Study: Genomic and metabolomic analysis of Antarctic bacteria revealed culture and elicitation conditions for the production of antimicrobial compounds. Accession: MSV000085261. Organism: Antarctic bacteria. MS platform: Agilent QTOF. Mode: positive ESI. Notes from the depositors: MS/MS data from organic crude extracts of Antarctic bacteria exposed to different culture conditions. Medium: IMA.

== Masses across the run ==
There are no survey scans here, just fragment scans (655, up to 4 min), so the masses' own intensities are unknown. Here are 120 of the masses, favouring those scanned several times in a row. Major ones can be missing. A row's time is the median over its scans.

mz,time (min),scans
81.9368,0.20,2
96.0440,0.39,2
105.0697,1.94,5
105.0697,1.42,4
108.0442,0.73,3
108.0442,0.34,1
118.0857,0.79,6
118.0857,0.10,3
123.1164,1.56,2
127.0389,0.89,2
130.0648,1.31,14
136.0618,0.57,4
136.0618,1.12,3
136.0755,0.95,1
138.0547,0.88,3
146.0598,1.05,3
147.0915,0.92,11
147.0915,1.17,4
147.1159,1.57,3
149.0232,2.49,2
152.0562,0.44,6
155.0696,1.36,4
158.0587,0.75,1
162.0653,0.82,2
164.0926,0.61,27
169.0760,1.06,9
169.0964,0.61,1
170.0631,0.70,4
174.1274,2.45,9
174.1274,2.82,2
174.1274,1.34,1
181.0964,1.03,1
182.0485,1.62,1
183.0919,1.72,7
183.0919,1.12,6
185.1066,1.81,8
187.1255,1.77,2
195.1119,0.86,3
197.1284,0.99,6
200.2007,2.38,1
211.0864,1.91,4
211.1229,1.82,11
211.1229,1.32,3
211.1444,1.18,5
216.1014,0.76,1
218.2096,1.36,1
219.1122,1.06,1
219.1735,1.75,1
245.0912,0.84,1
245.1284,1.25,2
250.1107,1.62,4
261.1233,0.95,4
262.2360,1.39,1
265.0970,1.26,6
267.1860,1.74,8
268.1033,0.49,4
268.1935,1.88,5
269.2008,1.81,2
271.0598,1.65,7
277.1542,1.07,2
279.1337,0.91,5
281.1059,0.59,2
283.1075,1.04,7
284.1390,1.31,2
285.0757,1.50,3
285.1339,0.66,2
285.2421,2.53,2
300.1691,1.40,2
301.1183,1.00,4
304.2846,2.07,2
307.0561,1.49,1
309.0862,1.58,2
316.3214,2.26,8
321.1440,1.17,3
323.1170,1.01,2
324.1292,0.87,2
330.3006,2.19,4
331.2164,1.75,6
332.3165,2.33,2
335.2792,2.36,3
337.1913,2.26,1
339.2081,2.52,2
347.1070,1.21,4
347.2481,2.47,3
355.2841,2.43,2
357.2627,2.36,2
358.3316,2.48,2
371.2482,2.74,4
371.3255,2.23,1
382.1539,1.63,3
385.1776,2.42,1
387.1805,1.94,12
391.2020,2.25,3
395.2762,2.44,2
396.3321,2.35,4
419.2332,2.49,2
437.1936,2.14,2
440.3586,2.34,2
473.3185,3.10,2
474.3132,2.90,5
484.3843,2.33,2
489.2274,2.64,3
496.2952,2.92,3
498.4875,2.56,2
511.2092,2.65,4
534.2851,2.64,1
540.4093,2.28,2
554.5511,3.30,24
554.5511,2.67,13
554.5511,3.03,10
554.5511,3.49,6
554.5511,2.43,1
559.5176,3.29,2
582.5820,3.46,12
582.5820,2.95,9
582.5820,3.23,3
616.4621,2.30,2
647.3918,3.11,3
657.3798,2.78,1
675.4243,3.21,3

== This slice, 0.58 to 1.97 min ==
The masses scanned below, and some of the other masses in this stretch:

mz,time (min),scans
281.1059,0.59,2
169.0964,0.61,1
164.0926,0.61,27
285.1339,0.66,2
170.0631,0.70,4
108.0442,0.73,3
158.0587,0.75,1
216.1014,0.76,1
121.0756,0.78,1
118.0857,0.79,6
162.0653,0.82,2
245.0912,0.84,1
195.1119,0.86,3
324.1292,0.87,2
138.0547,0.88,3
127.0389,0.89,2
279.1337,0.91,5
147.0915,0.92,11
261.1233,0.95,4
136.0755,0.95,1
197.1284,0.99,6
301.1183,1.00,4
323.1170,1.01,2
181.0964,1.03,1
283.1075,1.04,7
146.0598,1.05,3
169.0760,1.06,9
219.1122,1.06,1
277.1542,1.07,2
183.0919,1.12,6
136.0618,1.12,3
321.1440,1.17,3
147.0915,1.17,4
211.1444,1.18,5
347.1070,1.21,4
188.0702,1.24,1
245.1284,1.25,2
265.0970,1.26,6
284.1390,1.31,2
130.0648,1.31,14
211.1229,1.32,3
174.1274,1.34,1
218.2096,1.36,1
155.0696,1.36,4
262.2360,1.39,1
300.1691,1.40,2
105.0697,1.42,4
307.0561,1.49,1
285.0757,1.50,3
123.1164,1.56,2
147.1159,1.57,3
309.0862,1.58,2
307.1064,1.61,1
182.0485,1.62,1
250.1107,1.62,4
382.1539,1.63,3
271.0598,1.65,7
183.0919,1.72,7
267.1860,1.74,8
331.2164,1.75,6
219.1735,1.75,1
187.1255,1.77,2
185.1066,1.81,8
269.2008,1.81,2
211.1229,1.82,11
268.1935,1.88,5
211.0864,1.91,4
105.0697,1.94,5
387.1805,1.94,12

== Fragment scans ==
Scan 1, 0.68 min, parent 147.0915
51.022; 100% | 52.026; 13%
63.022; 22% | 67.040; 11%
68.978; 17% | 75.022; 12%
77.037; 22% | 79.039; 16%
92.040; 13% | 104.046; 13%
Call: [M+H]+ of C9H10N2; best candidate, uncertain: Dimethylbenzimidazole, Cc1cc2nc[nH]c2cc1C.
Fragment ions:
  m/z 51.022 C4H3+
  m/z 63.022 C5H3+
  m/z 77.037 C6H5+
Ranked candidates for C9H10N2 [M+H]+:
  Dimethylbenzimidazole, Cc1cc2nc[nH]c2cc1C, p=0.50
  1,3-Dimethylpyrrolo[1,2-a]pyrazine, Cc1cn2cccc2c(C)n1, p=0.06
  3,4-Dimethylpyrrolo[1,2-a]pyrazine, Cc1ncc2cccn2c1C, p=0.05
  something else, p=0.39

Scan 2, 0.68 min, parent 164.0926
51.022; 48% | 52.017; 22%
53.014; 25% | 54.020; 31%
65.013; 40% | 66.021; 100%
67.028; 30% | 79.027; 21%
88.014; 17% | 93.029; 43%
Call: [M+H]+ of C7H9N5; best candidate, uncertain: 6-dimethylaminopurine, CN(C)c1ncnc2nc[nH]c12.
Fragment ions:
  m/z 51.022 C4H3+
  m/z 52.017 C3H2N+
  m/z 53.014 C2HN2+
  m/z 65.013 C3HN2+
  m/z 67.028 C3H3N2+
Ranked candidates for C7H9N5 [M+H]+:
  6-dimethylaminopurine, CN(C)c1ncnc2nc[nH]c12, p=0.54
  something else, p=0.46

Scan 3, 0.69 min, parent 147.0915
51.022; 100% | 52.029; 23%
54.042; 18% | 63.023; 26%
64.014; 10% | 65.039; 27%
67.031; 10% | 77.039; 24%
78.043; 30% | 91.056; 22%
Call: [M+H]+ of C9H10N2; best candidate, uncertain: Dimethylbenzimidazole, Cc1cc2nc[nH]c2cc1C. This scan alone may not settle the call.
Fragment ions:
  m/z 51.022 C4H3+
  m/z 63.023 C5H3+
  m/z 65.039 C5H5+
  m/z 77.039 C6H5+
Ranked candidates for C9H10N2 [M+H]+:
  Dimethylbenzimidazole, Cc1cc2nc[nH]c2cc1C, p=0.68
  something else, p=0.32

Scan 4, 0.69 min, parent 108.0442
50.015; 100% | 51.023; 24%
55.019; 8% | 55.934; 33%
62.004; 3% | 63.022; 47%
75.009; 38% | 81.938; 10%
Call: Ion C6H6NO+, likely [M+H]+ of C6H5NO; structure open.
Fragment ions:
  m/z 51.023 C4H3+
  m/z 63.022 C5H3+

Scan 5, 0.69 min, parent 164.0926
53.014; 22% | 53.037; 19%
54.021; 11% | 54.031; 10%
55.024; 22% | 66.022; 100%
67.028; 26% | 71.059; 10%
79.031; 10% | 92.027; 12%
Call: [M+H]+ of C7H9N5; best candidate, uncertain: 6-dimethylaminopurine, CN(C)c1ncnc2nc[nH]c12.
Fragment ions:
  m/z 53.014 C2HN2+
  m/z 53.037 C4H5+
  m/z 71.059 C3H7N2+
Ranked candidates for C7H9N5 [M+H]+:
  6-dimethylaminopurine, CN(C)c1ncnc2nc[nH]c12, p=0.54
  something else, p=0.46

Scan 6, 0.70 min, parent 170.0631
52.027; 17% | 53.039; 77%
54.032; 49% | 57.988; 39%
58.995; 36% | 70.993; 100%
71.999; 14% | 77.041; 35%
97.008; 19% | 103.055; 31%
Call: Ion C8H12NOS+, likely [M+H]+ of C8H11NOS; structure open.
Fragment ions:
  m/z 53.039 C4H5+
  m/z 54.032 C3H4N+
  m/z 58.995 C2H3S+
  m/z 77.041 C3H9S+
  m/z 103.055 C8H7+

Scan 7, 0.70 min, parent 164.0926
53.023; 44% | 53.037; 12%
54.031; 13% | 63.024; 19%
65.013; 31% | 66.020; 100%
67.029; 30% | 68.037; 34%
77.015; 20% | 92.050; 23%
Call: Likely 6-dimethylaminopurine, CN(C)c1ncnc2nc[nH]c12 (C7H9N5, [M+H]+).
Fragment ions:
  m/z 65.013 C3HN2+
  m/z 67.029 C3H3N2+
  m/z 77.015 C4HN2+
Ranked candidates for C7H9N5 [M+H]+:
  6-dimethylaminopurine, CN(C)c1ncnc2nc[nH]c12, p=0.82
  something else, p=0.18

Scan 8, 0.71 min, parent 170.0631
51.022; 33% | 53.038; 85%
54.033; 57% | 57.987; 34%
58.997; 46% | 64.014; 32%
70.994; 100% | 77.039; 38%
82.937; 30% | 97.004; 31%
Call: Ion C8H12NOS+, likely [M+H]+ of C8H11NOS; structure open.
Fragment ions:
  m/z 51.022 C4H3+
  m/z 53.038 C4H5+
  m/z 54.033 C3H4N+
  m/z 70.994 C3H3S+
  m/z 77.039 C6H5+

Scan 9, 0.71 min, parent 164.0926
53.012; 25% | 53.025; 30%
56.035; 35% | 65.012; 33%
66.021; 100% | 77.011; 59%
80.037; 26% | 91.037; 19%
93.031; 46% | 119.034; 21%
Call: Likely 6-dimethylaminopurine, CN(C)c1ncnc2nc[nH]c12 (C7H9N5, [M+H]+).
Fragment ions:
  m/z 53.012 C2HN2+
  m/z 65.012 C3HN2+
  m/z 119.034 C5H3N4+
Ranked candidates for C7H9N5 [M+H]+:
  6-dimethylaminopurine, CN(C)c1ncnc2nc[nH]c12, p=0.83
  something else, p=0.17

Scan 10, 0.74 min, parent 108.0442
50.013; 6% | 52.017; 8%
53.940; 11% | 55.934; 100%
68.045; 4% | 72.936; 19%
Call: Ion formula probably C6H6NO+. This scan alone may not settle the call. Some main peaks are unassigned, so the spectrum may be mixed.

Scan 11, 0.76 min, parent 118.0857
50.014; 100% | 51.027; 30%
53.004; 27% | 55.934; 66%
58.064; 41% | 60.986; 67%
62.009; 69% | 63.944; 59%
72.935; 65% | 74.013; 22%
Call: Ion formula probably C5H12NO2+. Some main peaks are unassigned, so the spectrum may be mixed.

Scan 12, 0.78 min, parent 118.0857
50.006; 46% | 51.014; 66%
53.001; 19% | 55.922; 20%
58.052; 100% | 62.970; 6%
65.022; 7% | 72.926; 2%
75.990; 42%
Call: Composition C5H12NO2+; not identified further. Some main peaks are unassigned, so the spectrum may be mixed.

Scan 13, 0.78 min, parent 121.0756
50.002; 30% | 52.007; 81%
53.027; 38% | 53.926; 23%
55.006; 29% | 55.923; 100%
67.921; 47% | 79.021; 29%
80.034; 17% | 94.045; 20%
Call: Ion formula probably C7H9N2+. Some main peaks are unassigned, so the spectrum may be mixed.

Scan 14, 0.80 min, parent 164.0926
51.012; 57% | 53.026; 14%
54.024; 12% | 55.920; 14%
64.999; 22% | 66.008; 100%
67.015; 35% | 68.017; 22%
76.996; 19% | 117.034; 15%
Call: Composition C7H10N5+; not identified further. This scan alone may not settle the call. Some main peaks are unassigned, so the spectrum may be mixed.

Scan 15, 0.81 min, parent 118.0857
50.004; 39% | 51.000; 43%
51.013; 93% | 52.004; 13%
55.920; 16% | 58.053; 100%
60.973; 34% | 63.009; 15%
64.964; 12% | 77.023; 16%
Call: Composition C5H12NO2+; not identified further. Some main peaks are unassigned, so the spectrum may be mixed.

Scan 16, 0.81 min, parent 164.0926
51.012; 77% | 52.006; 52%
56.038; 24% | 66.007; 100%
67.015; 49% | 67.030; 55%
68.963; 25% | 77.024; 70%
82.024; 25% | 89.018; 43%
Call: Ion formula probably C7H10N5+.
Fragment ions:
  m/z 67.030 C3H3N2+

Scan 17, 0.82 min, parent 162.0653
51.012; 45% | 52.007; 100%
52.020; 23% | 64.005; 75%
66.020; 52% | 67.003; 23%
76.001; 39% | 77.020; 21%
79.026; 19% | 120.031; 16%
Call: Ion C8H8N3O+, likely [M+H]+ of C8H7N3O; structure open. This scan alone may not settle the call.
Ranked candidates for C8H7N3O [M+H]+:
  1-([1,2,4]triazolo[1,5-a]pyridin-2-yl)ethanone, CC(=O)c1nc2ccccn2n1, p=0.13
  something else, p=0.87

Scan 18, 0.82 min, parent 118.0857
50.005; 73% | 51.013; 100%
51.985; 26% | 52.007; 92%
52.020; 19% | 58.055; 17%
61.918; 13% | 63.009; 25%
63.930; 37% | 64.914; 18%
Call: Ion formula probably C5H12NO2+. Some main peaks are unassigned, so the spectrum may be mixed.

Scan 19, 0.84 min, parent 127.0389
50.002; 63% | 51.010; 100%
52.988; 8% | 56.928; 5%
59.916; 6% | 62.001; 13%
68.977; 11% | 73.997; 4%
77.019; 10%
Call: Ion formula probably C6H7O3+. This scan alone may not settle the call. Some main peaks are unassigned, so the spectrum may be mixed.

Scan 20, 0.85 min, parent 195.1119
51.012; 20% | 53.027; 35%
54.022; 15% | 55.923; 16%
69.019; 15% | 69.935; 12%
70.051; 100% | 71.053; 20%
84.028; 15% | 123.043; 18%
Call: Ion C10H15N2O2+, likely [M+H]+ of C10H14N2O2; structure open. This scan alone may not settle the call.
Fragment ions:
  m/z 123.043 C7H7O2+

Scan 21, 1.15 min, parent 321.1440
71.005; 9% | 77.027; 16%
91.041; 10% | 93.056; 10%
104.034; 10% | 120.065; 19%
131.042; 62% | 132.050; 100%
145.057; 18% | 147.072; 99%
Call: Ion formula probably C16H21N2O5+. This scan alone may not settle the call. Some main peaks are unassigned, so the spectrum may be mixed.

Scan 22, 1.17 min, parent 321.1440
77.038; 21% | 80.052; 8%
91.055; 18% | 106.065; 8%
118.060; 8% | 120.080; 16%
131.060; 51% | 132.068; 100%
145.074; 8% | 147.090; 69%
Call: Ion C16H21N2O5+, likely [M+H]+ of C16H20N2O5; structure open.
Fragment ions:
  m/z 77.038 C6H5+
  m/z 91.055 C7H7+
  m/z 106.065 C7H8N+
  m/z 120.080 C8H10N+
  m/z 131.060 C8H7N2+
  m/z 147.090 C9H11N2+

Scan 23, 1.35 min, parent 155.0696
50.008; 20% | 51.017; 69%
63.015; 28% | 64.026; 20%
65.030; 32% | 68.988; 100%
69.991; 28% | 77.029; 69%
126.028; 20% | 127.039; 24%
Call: Ion formula probably C8H11O3+. This ion alone may not settle the call. Some main peaks are unassigned, so the spectrum may be mixed.

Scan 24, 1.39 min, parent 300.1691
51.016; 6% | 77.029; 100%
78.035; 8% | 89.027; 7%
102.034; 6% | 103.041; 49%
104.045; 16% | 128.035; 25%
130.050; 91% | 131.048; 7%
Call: Low-mass fragments fit 102.034 C7H4N+.

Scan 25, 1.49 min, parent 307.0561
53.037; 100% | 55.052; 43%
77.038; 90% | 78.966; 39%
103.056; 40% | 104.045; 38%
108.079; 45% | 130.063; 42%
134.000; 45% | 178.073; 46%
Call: Composition C16H12NaO5+; not identified further. This ion alone may not settle the call. Some main peaks are unassigned, so the spectrum may be mixed.

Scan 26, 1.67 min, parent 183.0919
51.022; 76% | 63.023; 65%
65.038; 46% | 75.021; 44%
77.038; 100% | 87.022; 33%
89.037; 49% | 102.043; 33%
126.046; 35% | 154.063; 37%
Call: Ion C12H11N2+, likely [M+H]+ of C12H10N2; structure open.
Fragment ions:
  m/z 51.022 C4H3+
  m/z 63.023 C5H3+
  m/z 65.038 C5H5+
  m/z 77.038 C6H5+
Ranked candidates for C12H10N2 [M+H]+:
  5,10-dihydrophenazine, c1ccc2c(c1)Nc1ccccc1N2, p=0.07
  9H-carbazol-3-amine, Nc1ccc2[nH]c3ccccc3c2c1, p=0.05
  something else, p=0.88

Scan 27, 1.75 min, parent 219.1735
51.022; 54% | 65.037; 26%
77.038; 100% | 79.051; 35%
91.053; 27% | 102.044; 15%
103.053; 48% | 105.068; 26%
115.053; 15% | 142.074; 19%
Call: Ion C15H23O+, likely [M+H]+ of C15H22O; structure open.
Fragment ions:
  m/z 51.022 C4H3+
  m/z 65.037 C5H5+
  m/z 77.038 C6H5+
  m/z 91.053 C7H7+
  m/z 103.053 C8H7+
  m/z 105.068 C8H9+
  m/z 115.053 C9H7+

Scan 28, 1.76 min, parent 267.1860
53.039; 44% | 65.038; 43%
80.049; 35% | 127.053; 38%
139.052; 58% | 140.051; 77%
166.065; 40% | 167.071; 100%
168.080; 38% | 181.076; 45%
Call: Probably not a sample metabolite as such: calcium adduct ion, CaC14H29NO+.

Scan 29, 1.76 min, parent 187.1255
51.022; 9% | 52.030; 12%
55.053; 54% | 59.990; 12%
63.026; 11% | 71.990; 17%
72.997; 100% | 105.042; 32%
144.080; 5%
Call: Ion C9H19N2S+, likely [M+H]+ of C9H18N2S; structure open. This scan alone may not settle the call.
Fragment ions:
  m/z 51.022 C4H3+
  m/z 55.053 C4H7+
  m/z 59.990 CH2NS+
  m/z 63.026 C2H7S+
  m/z 71.990 C2H2NS+

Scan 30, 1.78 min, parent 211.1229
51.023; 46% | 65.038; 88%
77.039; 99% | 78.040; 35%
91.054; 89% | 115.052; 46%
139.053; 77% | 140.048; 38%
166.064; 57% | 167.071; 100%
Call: Ion C14H15N2+, likely [M+H]+ of C14H14N2; structure open.
Fragment ions:
  m/z 51.023 C4H3+
  m/z 65.038 C5H5+
  m/z 77.039 C6H5+
  m/z 91.054 C7H7+
  m/z 115.052 C9H7+
  m/z 139.053 C11H7+
  m/z 140.048 C10H6N+
  m/z 166.064 C12H8N+
Ranked candidates for C14H14N2 [M+H]+:
  N,N-diphenylaziridin-1-amine, c1ccc(N(c2ccccc2)N2CC2)cc1, p=0.07
  2-ethenyl-1,1-diphenylhydrazine, C=CNN(c1ccccc1)c1ccccc1, p=0.05
  something else, p=0.88

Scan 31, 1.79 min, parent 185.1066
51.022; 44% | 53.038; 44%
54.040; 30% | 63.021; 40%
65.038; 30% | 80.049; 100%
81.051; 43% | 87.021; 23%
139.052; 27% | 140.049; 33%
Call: Ion C12H13N2+, likely [M+H]+ of C12H12N2; structure open.
Fragment ions:
  m/z 51.022 C4H3+
  m/z 53.038 C4H5+
  m/z 63.021 C5H3+
  m/z 65.038 C5H5+
  m/z 80.049 C5H6N+
  m/z 139.052 C11H7+
  m/z 140.049 C10H6N+
Ranked candidates for C12H12N2 [M+H]+:
  N-Phenyl-1,4-benzenediamine, Nc1ccc(Nc2ccccc2)cc1, p=0.08
  2-N-phenylbenzene-1,2-diamine, Nc1ccccc1Nc1ccccc1, p=0.05
  something else, p=0.87

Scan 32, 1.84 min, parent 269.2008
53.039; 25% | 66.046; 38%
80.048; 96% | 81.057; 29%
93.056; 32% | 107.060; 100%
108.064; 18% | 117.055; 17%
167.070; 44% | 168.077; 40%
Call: Likely 6PPD, CC(C)CC(C)Nc1ccc(Nc2ccccc2)cc1 (C18H24N2, [M+H]+). Class: Organonitrogen compounds.
Fragment ions:
  m/z 53.039 C4H5+
  m/z 80.048 C5H6N+
  m/z 107.060 C6H7N2+
Ranked candidates for C18H24N2 [M+H]+:
  6PPD, CC(C)CC(C)Nc1ccc(Nc2ccccc2)cc1, p=0.85
  4-N-hexan-2-yl-1-N-phenylbenzene-1,4-diamine, CCCCC(C)Nc1ccc(Nc2ccccc2)cc1, p=0.04
  something else, p=0.11

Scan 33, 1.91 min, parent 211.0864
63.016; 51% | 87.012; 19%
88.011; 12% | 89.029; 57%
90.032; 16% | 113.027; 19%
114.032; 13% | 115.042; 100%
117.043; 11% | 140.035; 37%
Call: Ion formula probably C13H11N2O+. This scan alone may not settle the call.

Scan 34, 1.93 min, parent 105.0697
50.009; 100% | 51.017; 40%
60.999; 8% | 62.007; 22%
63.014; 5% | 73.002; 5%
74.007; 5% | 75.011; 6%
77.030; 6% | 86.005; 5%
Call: Composition C8H9+; not identified further. Some main peaks are unassigned, so the spectrum may be mixed.

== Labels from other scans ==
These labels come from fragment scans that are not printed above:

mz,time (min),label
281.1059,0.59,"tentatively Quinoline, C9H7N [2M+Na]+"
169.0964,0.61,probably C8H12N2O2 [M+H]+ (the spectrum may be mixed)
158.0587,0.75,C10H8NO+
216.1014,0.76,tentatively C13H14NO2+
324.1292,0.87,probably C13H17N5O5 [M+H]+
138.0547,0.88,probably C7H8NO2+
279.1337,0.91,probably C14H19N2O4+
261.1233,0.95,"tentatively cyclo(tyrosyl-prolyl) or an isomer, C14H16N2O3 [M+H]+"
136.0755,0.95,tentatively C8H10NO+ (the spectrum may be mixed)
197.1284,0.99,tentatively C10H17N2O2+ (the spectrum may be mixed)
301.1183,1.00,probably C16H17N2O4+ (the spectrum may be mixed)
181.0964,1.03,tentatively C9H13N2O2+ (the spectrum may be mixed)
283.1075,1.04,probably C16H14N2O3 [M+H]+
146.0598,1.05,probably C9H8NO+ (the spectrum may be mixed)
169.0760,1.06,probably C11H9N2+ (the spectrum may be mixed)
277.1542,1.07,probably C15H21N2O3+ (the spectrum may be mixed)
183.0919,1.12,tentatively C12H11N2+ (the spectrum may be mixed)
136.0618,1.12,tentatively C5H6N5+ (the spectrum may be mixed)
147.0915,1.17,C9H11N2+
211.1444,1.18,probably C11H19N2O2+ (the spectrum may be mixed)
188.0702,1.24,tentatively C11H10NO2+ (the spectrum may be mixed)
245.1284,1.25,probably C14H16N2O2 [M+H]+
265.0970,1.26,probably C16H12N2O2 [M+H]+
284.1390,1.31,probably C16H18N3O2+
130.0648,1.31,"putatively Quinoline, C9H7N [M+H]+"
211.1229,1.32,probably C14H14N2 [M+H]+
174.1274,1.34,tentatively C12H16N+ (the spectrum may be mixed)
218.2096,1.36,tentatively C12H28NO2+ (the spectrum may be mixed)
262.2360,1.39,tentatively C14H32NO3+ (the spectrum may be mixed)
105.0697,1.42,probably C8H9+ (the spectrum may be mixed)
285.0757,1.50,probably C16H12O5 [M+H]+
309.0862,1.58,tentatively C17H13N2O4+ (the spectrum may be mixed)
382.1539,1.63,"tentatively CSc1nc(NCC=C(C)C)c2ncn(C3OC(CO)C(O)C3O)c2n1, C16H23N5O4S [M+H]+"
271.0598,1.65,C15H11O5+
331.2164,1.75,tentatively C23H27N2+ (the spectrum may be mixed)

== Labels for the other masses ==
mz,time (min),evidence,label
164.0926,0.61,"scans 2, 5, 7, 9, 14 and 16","likely 6-dimethylaminopurine, C7H9N5 [M+H]+"
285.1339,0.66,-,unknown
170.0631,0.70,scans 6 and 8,probably C8H11NOS [M+H]+
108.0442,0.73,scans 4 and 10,probably C6H5NO [M+H]+
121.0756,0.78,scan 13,tentatively C7H9N2+ (the spectrum may be mixed)
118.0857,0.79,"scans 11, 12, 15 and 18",tentatively C5H12NO2+ (the spectrum may be mixed)
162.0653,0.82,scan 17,probably C8H7N3O [M+H]+
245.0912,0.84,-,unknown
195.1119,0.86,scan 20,probably C10H14N2O2 [M+H]+
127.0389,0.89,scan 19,tentatively C6H7O3+ (the spectrum may be mixed)
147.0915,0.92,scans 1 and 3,"tentatively Dimethylbenzimidazole, C9H10N2 [M+H]+"
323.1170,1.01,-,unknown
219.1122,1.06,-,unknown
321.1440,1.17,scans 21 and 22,probably C16H20N2O5 [M+H]+
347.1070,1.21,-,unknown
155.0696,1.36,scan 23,tentatively C8H11O3+ (the spectrum may be mixed)
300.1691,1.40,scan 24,unknown
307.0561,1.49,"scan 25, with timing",probably [M+Na]+ of the molecule that gives 285.0757 (C16H12O5)
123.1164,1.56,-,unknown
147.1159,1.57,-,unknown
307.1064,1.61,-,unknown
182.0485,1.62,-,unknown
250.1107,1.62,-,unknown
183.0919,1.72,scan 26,probably C12H10N2 [M+H]+
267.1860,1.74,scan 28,probably a calcium adduct ion
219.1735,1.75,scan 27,probably C15H22O [M+H]+
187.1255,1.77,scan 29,probably C9H18N2S [M+H]+
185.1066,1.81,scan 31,probably C12H12N2 [M+H]+
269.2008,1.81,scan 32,"likely 6PPD, C18H24N2 [M+H]+, usually a lab contaminant"
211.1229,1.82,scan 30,probably C14H14N2 [M+H]+
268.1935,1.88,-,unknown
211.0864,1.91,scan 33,tentatively C13H11N2O+
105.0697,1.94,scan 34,probably C8H9+ (the spectrum may be mixed)
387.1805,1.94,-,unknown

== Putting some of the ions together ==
- At 1.50 min, 2 masses probably come from one molecule, C16H12O5: 285.0757 [M+H]+ and 307.0561 [M+Na]+.